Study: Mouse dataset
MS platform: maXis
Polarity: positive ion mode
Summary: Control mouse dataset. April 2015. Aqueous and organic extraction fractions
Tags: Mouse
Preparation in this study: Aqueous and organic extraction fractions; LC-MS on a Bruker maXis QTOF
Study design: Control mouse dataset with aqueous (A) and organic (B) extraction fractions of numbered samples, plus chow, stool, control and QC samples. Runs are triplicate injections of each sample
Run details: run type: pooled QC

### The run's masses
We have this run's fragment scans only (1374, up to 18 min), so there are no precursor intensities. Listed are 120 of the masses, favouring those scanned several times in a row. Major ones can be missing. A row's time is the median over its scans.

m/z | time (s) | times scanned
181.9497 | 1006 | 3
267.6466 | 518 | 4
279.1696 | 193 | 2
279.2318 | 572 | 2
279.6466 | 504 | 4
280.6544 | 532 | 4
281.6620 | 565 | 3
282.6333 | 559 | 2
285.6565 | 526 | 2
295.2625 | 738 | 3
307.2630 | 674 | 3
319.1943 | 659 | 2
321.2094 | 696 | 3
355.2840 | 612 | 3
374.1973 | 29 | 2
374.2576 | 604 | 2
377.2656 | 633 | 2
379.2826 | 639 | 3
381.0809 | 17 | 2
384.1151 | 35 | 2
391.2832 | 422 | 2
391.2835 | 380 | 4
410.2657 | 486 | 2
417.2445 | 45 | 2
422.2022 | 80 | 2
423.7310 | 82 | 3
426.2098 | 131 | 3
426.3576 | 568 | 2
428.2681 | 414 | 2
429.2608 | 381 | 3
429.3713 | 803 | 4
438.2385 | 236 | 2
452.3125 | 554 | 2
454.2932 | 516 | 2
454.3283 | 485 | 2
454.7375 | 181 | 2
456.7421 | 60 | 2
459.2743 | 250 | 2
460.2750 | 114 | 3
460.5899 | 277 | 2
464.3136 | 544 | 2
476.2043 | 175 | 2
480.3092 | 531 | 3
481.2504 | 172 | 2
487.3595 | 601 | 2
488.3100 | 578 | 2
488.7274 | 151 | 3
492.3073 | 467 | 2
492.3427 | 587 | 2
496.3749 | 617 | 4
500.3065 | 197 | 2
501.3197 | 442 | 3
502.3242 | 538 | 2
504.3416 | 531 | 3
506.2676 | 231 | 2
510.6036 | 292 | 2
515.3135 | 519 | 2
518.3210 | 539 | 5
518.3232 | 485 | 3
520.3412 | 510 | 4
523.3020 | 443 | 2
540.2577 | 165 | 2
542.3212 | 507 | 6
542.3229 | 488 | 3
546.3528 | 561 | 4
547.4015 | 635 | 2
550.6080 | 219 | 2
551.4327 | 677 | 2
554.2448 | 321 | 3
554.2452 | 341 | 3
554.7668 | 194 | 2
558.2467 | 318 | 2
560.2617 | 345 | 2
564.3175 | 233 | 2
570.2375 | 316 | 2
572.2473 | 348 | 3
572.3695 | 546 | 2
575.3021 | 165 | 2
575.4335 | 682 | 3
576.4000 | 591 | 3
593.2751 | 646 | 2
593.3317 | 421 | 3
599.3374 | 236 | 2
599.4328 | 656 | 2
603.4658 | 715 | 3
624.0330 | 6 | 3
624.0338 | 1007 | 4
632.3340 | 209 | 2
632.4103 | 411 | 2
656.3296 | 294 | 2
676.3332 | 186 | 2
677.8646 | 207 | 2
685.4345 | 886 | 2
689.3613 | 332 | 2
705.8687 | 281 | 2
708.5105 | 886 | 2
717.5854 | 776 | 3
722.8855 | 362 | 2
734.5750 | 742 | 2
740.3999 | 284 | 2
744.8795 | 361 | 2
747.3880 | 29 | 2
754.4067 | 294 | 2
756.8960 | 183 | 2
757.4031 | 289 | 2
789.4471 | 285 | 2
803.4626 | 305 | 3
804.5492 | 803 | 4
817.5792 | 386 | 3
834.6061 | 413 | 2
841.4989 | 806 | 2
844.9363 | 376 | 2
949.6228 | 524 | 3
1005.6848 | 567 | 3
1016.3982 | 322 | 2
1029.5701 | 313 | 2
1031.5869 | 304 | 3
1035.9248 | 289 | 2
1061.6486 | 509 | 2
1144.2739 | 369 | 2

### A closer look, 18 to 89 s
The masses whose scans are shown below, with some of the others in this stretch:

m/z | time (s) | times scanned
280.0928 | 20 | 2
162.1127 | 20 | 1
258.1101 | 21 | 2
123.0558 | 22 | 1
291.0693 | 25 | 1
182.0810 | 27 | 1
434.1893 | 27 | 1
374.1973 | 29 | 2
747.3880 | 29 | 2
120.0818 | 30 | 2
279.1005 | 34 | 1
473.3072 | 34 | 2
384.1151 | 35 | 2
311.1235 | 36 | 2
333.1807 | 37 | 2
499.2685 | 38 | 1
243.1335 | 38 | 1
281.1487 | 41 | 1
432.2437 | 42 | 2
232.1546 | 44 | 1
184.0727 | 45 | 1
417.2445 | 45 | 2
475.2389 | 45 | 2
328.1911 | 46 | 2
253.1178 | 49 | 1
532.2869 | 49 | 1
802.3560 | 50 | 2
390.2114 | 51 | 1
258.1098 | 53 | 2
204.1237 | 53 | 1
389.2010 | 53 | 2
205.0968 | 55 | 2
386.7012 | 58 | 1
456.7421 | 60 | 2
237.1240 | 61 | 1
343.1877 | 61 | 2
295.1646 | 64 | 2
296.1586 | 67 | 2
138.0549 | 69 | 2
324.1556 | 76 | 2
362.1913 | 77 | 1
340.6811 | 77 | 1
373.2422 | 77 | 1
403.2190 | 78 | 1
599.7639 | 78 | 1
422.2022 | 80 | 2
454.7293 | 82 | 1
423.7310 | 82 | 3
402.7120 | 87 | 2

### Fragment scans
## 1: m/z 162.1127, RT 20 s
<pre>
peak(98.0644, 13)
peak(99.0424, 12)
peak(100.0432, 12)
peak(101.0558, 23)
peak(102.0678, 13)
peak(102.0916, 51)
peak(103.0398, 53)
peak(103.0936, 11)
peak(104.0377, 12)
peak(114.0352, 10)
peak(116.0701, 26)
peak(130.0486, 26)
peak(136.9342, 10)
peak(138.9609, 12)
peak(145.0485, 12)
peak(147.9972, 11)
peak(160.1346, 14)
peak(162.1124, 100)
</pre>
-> Ion formula probably C7H16NO3+.

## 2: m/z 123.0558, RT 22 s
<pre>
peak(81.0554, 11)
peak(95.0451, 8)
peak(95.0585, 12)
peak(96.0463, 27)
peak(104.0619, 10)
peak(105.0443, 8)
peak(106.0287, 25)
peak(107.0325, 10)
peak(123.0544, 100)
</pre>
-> Ion formula C6H7N2O+; adduct and structure open. This scan alone may not settle the call.

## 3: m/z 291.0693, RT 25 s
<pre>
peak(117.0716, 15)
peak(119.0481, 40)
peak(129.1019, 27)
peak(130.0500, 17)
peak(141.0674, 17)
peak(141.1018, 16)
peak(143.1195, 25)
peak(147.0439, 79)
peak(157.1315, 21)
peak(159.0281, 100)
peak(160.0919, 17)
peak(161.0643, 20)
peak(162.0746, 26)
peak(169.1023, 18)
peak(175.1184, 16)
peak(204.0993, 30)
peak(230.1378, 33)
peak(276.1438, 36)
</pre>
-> Ion formula C10H12N4NaO5+; adduct and structure open. Another ion of the same compound would help confirm this.

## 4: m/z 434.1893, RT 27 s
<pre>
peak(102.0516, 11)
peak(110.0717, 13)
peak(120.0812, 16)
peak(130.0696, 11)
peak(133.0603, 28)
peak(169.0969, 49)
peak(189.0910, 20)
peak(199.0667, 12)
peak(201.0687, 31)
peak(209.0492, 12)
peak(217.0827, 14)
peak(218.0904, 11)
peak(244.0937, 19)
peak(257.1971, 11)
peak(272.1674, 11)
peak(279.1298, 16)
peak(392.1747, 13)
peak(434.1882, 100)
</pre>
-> C17H32N5O4S2+; most likely C17H31N5O4S2 as [M+H]+. No structure assigned. This scan alone may not settle the call. Estimated probability 0.79.
Peak formulas, by exact mass: 110.0717 C5H8N3+ | 120.0812 C8H10N+ | 130.0696 C6H12NS+ | 133.0603 C4H9N2O3+ | 169.0969 C8H13N2O2+ | 189.0910 C12H13O2+ | 209.0492 C8H9N4OS+ | 217.0827 C9H17N2S2+ | 244.0937 C10H18N3S2+ | 257.1971 C12H25N4O2+ | 272.1674 C14H26NO2S+ | 434.1882 C17H32N5O4S2+ (precursor)

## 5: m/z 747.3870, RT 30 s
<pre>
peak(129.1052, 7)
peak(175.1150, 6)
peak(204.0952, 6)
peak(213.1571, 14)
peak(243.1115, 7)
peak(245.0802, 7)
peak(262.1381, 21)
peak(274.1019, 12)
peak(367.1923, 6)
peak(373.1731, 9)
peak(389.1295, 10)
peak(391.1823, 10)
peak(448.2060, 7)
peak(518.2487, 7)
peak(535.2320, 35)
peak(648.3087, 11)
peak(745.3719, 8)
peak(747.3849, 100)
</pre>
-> C31H55N8O13+; most likely C31H54N8O13 as [M+H]+. No structure assigned. This scan alone may not settle the call. Estimated probability 0.75.
Peak formulas, by exact mass: 518.2487 C21H36N5O10+ | 648.3087 C27H46N5O13+ (loss of C4H9N3) | 747.3849 C31H55N8O13+ (precursor)
Possible structures for C31H54N8O13 [M+H]+ (probability): CC(C)CC(NC(=O)C(N)C(C)C)C(=O)NC(CO)C(=O)NCC(=O)NC(CCC(=O)O)C(=O)NC(CC(=O)O)C(=O)NC(CCCCN)C(=O)O (0.28) | CCC(C)C(NC(=O)C(N)C(C)C)C(=O)NC(CO)C(=O)NCC(=O)NC(CCC(=O)O)C(=O)NC(CC(=O)O)C(=O)NC(CCCCN)C(=O)O (in silico) (0.06) | CC(C)CC(NC(=O)C(N)C(C)C)C(=O)NC(CO)C(=O)NC(C)C(=O)NC(CC(=O)O)C(=O)NC(CC(=O)O)C(=O)NC(CCCCN)C(=O)O (0.03) | other (0.63)

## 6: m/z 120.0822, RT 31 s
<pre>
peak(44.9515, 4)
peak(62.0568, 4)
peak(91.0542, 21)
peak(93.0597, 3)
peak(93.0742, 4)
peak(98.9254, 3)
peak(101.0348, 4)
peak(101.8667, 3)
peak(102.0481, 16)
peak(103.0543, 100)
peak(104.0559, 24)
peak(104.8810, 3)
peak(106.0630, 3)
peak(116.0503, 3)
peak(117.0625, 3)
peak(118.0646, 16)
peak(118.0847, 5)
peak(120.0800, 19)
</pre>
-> Small ions: 103.0543 C8H7+, 91.0542 C7H7+. Commonly read as 91.0542 (benzyl or tropylium), though other structures fit.

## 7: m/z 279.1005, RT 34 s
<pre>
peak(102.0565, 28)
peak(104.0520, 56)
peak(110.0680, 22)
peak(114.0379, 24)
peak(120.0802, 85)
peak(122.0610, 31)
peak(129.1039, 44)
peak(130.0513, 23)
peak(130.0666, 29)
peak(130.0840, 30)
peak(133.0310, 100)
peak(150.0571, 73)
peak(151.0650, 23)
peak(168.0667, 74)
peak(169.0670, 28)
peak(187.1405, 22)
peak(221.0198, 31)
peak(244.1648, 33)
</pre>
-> [M+H]+ of C10H18N2O5S; a weak lead is gamma-Glutamylmethionine, CSCCC(NC(=O)CCC(N)C(=O)O)C(=O)O or something close to it. Estimated probability 0.59. Class: Carboxylic acids and derivatives.
Peak formulas, by exact mass: 104.0520 C4H10NS+ | 114.0379 C5H8NS+ | 120.0802 C8H10N+ | 122.0610 C7H8NO+ | 133.0310 C5H9O2S+ | 150.0571 C5H12NO2S+ | 168.0667 C8H10NO3+ | 169.0670 C9H13OS+
Possible structures for C10H18N2O5S [M+H]+ (probability): gamma-Glutamylmethionine, CSCCC(NC(=O)CCC(N)C(=O)O)C(=O)O (0.37) | Glu-Met, CSCCC(NC(=O)C(N)CCC(=O)O)C(=O)O (0.04) | other (0.59)

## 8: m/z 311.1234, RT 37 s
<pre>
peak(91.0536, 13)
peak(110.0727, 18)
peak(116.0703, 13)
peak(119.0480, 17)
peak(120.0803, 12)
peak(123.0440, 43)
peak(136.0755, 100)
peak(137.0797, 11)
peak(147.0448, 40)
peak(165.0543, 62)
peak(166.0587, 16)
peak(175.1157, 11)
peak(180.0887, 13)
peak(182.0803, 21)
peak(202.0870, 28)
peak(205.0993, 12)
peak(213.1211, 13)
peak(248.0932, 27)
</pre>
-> Likely Glutamyltyrosine, NC(CCC(=O)NC(Cc1ccc(O)cc1)C(=O)O)C(=O)O (C14H18N2O6, [M+H]+). Estimated probability 0.89. Class: Carboxylic acids and derivatives.
Peak formulas, by exact mass: 91.0536 C7H7+ benzyl/tropylium | 116.0703 C5H10NO2+ | 119.0480 C8H7O+ | 120.0803 C8H10N+ phenylalanine immonium | 123.0440 C7H7O2+ | 136.0755 C8H10NO+ tyrosine immonium | 147.0448 C9H7O2+ | 165.0543 C9H9O3+ (piece *C(Cc1ccc(O)cc1)C(=O)O) | 182.0803 C9H12NO3+ (piece *NC(Cc1ccc(O)cc1)C(=O)O) | 202.0870 C12H12NO2+ | 248.0932 C13H14NO4+ (loss of CH5NO2)
Possible structures for C14H18N2O6 [M+H]+ (probability): Glutamyltyrosine, NC(CCC(=O)NC(Cc1ccc(O)cc1)C(=O)O)C(=O)O (0.89) | other (0.11)

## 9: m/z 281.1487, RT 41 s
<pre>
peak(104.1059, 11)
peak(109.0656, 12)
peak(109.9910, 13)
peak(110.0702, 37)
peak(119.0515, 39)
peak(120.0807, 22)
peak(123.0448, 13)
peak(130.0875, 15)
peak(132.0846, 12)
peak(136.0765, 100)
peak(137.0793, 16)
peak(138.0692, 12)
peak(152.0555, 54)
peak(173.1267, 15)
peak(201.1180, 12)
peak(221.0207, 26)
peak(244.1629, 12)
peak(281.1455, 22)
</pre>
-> Ion formula probably C14H21N2O4+. Much of the strong signal is not assigned to this ion.

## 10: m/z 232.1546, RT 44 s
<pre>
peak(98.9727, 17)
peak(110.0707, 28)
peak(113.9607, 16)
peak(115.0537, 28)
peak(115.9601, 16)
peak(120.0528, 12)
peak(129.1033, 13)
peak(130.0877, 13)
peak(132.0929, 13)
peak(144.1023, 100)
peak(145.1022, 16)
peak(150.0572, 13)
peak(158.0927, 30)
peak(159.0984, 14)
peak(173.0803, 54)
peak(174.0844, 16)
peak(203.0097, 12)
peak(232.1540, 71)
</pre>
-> Ion formula probably C11H22NO4+. Much of the strong signal is not assigned to this ion.

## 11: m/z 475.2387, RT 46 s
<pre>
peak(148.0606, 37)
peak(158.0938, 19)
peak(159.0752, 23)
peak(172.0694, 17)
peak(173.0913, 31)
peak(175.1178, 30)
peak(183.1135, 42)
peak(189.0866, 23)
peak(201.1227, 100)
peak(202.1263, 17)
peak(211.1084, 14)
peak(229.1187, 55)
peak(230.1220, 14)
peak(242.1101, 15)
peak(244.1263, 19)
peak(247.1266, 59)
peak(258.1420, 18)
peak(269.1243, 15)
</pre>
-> Ion formula probably C20H35N4O9+. Estimated probability 0.59.
Peak formulas, by exact mass: 148.0606 C5H10NO4+ | 159.0752 C6H11N2O3+ | 173.0913 C7H13N2O3+ | 175.1178 C6H15N4O2+ | 183.1135 C9H15N2O2+ | 189.0866 C7H13N2O4+ | 201.1227 C9H17N2O3+ | 211.1084 C10H15N2O3+ | 229.1187 C10H17N2O4+

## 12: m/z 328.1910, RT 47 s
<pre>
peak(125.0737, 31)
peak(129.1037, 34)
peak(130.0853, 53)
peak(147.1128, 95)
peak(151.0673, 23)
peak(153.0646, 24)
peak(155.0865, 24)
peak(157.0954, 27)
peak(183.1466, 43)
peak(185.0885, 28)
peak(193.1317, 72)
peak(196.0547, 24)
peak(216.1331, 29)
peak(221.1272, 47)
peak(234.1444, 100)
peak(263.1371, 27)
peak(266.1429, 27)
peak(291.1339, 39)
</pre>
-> Small ions: 155.0865 C12H11+.

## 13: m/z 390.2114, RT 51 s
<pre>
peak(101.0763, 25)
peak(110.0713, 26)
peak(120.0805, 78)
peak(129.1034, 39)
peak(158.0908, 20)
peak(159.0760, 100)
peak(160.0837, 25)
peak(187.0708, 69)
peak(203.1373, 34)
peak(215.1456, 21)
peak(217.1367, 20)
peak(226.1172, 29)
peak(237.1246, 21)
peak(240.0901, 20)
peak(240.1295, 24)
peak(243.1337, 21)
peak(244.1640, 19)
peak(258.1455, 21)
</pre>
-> Small ions: 120.0805 C8H10N+. Commonly read as 120.0805 (phenylalanine immonium), though other structures fit.

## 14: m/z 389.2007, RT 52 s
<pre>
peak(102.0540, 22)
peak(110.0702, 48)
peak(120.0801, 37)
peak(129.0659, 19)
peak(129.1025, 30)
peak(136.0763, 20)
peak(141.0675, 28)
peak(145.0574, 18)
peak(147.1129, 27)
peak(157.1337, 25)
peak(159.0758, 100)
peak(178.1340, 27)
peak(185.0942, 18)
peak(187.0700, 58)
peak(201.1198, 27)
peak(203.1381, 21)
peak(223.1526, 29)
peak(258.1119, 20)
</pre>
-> Ion formula probably C16H29N4O7+. This scan alone may not settle the call. Estimated probability 0.51.
Peak formulas, by exact mass: 102.0540 C4H8NO2+ | 110.0702 C5H8N3+ | 120.0801 C8H10N+ | 129.0659 C5H9N2O2+ | 136.0763 C8H10NO+ | 147.1129 C6H15N2O2+ | 157.1337 C8H17N2O+ | 159.0758 C6H11N2O3+ | 178.1340 C10H16N3+ | 187.0700 C7H11N2O4+ | 203.1381 C9H19N2O3+ | 258.1119 C15H16NO3+
Possible structures for C16H28N4O7 [M+H]+ (probability): Glu-Gln-Leu, CC(C)CC(NC(=O)C(CCC(N)=O)NC(=O)C(N)CCC(=O)O)C(=O)O (0.08) | Gln-Glu-Ile, CCC(C)C(NC(=O)C(CCC(=O)O)NC(=O)C(N)CCC(N)=O)C(=O)O (0.03) | other (0.89)

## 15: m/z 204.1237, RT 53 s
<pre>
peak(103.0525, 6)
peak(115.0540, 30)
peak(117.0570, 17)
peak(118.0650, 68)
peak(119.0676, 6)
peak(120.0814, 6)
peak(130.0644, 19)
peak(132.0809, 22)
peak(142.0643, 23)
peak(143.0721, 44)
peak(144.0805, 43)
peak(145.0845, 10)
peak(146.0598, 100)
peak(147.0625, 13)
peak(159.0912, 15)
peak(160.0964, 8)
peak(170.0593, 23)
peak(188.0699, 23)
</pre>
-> Ion formula probably C9H18NO4+. This spectrum alone may not be enough to confirm it. Much of the strong signal is not assigned to this ion.

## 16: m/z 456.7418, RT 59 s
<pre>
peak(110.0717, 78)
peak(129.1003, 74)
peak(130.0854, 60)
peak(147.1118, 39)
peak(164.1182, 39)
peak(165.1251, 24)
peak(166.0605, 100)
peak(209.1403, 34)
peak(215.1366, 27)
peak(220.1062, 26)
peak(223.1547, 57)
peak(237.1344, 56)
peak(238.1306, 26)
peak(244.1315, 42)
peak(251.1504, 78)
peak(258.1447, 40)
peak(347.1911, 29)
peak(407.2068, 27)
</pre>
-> Small ions: 147.1118 C6H15N2O2+.

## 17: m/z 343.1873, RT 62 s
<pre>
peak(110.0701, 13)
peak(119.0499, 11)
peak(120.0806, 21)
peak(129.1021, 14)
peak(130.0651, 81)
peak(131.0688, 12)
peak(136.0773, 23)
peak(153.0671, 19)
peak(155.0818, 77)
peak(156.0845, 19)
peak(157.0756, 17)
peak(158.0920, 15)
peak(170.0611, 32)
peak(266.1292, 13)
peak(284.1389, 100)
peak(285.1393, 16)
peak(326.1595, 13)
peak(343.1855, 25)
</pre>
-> C17H23N6O2+; most likely C17H22N6O2 as [M+H]+. No structure assigned. This scan alone may not settle the call. Estimated probability 0.82.
Peak formulas, by exact mass: 110.0701 C5H8N3+ | 119.0499 C8H7O+ | 120.0806 C8H10N+ | 130.0651 C9H8N+ | 153.0671 C7H9N2O2+ | 155.0818 C7H11N2O2+ | 157.0756 C10H9N2+ | 158.0920 C6H12N3O2+ | 170.0611 C11H8NO+ | 266.1292 C16H16N3O+ (loss of CH7N3O) | 284.1389 C16H18N3O2+ (loss of CH5N3) | 326.1595 C17H20N5O2+ (loss of NH3) | 343.1855 C17H23N6O2+ (precursor)
Possible structures for C17H22N6O2 [M+H]+ (probability): NC(N)=NCCCC1NC(=O)C(Cc2c[nH]c3ccccc23)NC1=O (0.45) | other (0.55)

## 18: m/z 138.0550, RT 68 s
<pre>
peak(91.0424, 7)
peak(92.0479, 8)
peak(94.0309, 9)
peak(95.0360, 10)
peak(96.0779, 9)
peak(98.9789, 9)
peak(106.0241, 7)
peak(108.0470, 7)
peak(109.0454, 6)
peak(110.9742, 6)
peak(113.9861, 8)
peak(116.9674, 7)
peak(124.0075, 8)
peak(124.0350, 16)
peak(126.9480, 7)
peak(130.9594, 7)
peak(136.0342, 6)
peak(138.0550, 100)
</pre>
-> Ion formula C7H8NO2+; adduct and structure open. This scan alone may not settle the call.

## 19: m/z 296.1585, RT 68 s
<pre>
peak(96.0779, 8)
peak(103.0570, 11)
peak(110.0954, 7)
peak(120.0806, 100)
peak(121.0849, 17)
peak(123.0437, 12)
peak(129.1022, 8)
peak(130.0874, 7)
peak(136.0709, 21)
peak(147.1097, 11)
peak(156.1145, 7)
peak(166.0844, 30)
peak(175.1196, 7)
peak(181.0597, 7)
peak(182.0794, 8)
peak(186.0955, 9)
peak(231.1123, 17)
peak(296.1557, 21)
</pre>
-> Small ions: 130.0874 C6H12NO2+, 120.0806 C8H10N+. Commonly read as 120.0806 (phenylalanine immonium), though other structures fit.

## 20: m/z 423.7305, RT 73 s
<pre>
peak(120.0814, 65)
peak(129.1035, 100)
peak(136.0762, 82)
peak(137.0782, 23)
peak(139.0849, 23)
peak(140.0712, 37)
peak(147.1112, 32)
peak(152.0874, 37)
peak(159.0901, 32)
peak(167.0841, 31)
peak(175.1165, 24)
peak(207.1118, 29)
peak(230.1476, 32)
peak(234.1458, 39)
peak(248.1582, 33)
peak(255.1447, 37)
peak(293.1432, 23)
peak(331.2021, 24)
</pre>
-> Small ions: 120.0814 C8H10N+. Commonly read as 120.0814 (phenylalanine immonium), though other structures fit.

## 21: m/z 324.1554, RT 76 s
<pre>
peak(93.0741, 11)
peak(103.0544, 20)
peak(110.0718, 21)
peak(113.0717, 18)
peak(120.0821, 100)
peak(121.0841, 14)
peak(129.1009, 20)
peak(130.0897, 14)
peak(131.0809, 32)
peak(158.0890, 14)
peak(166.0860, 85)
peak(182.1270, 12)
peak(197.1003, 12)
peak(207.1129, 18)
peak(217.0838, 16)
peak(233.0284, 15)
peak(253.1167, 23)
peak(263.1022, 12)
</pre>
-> C15H22N3O5+; most likely C15H21N3O5 as [M+H]+. No structure assigned. Estimated probability 0.84.
Peak formulas, by exact mass: 103.0544 C8H7+ | 110.0718 C5H8N3+ | 113.0717 C5H9N2O+ | 120.0821 C8H10N+ | 131.0809 C5H11N2O2+ | 166.0860 C9H12NO2+ | 207.1129 C11H15N2O2+ | 253.1167 C12H17N2O4+ (loss of C3H5NO) | 263.1022 C13H15N2O4+ (loss of C2H7NO)
Possible structures for C15H21N3O5 [M+H]+ (probability): Ala-Ser-Phe, CC(N)C(=O)NC(CO)C(=O)NC(Cc1ccccc1)C(=O)O (0.34) | Ser-Ala-Phe, CC(NC(=O)C(N)CO)C(=O)NC(Cc1ccccc1)C(=O)O (0.21) | Gly-Thr-Phe, CC(O)C(NC(=O)CN)C(=O)NC(Cc1ccccc1)C(=O)O (0.08) | Thr-Gly-Phe, CC(O)C(N)C(=O)NCC(=O)NC(Cc1ccccc1)C(=O)O (0.05) | other (0.32)

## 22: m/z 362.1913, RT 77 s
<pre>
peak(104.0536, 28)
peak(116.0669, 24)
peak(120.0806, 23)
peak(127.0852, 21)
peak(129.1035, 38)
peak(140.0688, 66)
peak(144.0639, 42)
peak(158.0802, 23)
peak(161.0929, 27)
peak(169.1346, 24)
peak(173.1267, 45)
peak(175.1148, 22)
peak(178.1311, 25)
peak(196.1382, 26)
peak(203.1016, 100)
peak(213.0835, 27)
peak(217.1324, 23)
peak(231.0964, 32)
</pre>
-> C15H28N3O7+; most likely C15H27N3O7 as [M+H]+. No structure assigned. This scan alone may not settle the call. Estimated probability 0.81.
Peak formulas, by exact mass: 120.0806 C8H10N+ | 158.0802 C7H12NO3+ | 161.0929 C6H13N2O3+ | 169.1346 C9H17N2O+ | 203.1016 C8H15N2O4+ | 217.1324 C13H17N2O+ | 231.0964 C9H15N2O5+
Possible structures for C15H27N3O7 [M+H]+ (probability): Thr-Glu-Leu, CC(C)CC(NC(=O)C(CCC(=O)O)NC(=O)C(N)C(C)O)C(=O)O (0.13) | Thr-Glu-Ile, CCC(C)C(NC(=O)C(CCC(=O)O)NC(=O)C(N)C(C)O)C(=O)O (0.12) | other (0.75)

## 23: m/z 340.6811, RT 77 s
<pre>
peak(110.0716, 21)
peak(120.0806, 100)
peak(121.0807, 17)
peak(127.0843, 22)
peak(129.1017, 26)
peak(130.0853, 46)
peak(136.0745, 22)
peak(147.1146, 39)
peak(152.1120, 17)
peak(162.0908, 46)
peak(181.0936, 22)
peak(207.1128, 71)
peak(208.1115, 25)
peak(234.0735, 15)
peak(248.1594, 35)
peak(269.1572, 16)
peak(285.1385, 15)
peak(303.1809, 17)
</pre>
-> Small ions: 120.0806 C8H10N+. Commonly read as 120.0806 (phenylalanine immonium), though other structures fit.

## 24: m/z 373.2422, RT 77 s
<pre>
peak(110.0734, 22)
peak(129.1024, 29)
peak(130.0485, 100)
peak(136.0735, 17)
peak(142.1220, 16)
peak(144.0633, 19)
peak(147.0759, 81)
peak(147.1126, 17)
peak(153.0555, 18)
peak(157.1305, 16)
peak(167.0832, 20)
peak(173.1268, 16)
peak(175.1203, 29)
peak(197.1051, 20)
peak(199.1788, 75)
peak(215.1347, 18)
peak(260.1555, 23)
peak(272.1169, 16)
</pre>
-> Small ions: 147.0759 C5H11N2O3+.

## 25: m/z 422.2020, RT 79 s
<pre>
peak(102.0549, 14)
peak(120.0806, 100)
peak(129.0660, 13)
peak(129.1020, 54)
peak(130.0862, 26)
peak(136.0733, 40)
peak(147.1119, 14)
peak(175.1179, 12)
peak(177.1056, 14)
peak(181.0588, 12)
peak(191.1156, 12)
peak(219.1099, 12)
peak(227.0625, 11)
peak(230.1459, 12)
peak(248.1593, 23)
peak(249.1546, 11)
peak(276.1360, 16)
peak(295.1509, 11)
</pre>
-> C19H28N5O6+; most likely C19H27N5O6 as [M+H]+. No structure assigned. Estimated probability 0.87. Class: Polypeptides. This scan alone may not settle the call.
Peak formulas, by exact mass: 102.0549 C4H8NO2+ | 120.0806 C8H10N+ | 129.0660 C5H9N2O2+ | 130.0862 C6H12NO2+ | 147.1119 C6H15N2O2+ | 175.1179 C6H15N4O2+ | 248.1593 C10H22N3O4+ | 249.1546 C9H21N4O4+

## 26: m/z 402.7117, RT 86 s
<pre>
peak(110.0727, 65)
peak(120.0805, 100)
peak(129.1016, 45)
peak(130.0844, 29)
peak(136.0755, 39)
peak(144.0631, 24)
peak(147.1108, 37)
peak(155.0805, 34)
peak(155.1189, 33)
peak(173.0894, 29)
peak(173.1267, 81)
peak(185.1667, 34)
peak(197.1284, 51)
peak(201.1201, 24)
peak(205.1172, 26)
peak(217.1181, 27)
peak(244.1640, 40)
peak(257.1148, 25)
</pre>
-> Small ions: 155.1189 C8H15N2O+, 120.0805 C8H10N+. Commonly read as 120.0805 (phenylalanine immonium), though other structures fit.

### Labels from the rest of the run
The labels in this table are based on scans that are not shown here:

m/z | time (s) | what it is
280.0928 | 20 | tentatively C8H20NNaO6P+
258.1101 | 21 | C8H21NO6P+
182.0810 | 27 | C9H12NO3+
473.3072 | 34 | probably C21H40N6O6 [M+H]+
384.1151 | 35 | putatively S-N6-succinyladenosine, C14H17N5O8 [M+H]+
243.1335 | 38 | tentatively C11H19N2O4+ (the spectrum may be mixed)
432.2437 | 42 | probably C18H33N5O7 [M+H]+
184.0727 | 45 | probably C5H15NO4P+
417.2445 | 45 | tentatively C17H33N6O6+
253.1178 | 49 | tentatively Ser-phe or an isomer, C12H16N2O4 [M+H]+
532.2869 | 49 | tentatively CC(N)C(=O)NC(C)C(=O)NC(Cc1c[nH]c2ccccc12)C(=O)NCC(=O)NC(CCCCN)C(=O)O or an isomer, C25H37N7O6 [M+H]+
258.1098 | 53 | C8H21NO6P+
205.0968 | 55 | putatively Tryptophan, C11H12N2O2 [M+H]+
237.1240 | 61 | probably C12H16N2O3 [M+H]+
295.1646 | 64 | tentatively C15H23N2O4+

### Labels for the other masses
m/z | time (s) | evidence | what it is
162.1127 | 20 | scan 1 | tentatively C7H16NO3+
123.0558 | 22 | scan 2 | probably C6H7N2O+
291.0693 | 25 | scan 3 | probably C10H12N4NaO5+
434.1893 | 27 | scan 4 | probably C17H31N5O4S2 [M+H]+
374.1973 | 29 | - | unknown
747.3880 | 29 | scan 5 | probably C31H54N8O13 [M+H]+
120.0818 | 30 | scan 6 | unknown
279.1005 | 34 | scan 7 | tentatively gamma-Glutamylmethionine or an isomer, C10H18N2O5S [M+H]+
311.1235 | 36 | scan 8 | likely Glutamyltyrosine, C14H18N2O6 [M+H]+
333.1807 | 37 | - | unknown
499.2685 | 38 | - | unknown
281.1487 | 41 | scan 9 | tentatively C14H21N2O4+ (the spectrum may be mixed)
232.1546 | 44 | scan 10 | tentatively C11H22NO4+ (the spectrum may be mixed)
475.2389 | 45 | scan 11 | tentatively C20H35N4O9+
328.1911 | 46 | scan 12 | unknown
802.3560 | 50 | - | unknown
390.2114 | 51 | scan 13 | unknown
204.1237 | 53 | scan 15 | tentatively C9H18NO4+ (the spectrum may be mixed)
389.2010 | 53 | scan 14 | tentatively C16H29N4O7+
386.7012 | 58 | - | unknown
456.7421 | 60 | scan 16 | unknown
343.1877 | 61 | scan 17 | probably C17H22N6O2 [M+H]+
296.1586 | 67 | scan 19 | unknown
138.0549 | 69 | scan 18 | probably C7H8NO2+
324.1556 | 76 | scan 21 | probably C15H21N3O5 [M+H]+
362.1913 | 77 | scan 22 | probably C15H27N3O7 [M+H]+
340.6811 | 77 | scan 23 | unknown
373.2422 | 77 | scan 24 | unknown
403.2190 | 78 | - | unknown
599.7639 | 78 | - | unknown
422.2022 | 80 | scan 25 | probably C19H27N5O6 [M+H]+
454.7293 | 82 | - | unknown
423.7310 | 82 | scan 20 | unknown
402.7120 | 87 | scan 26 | unknown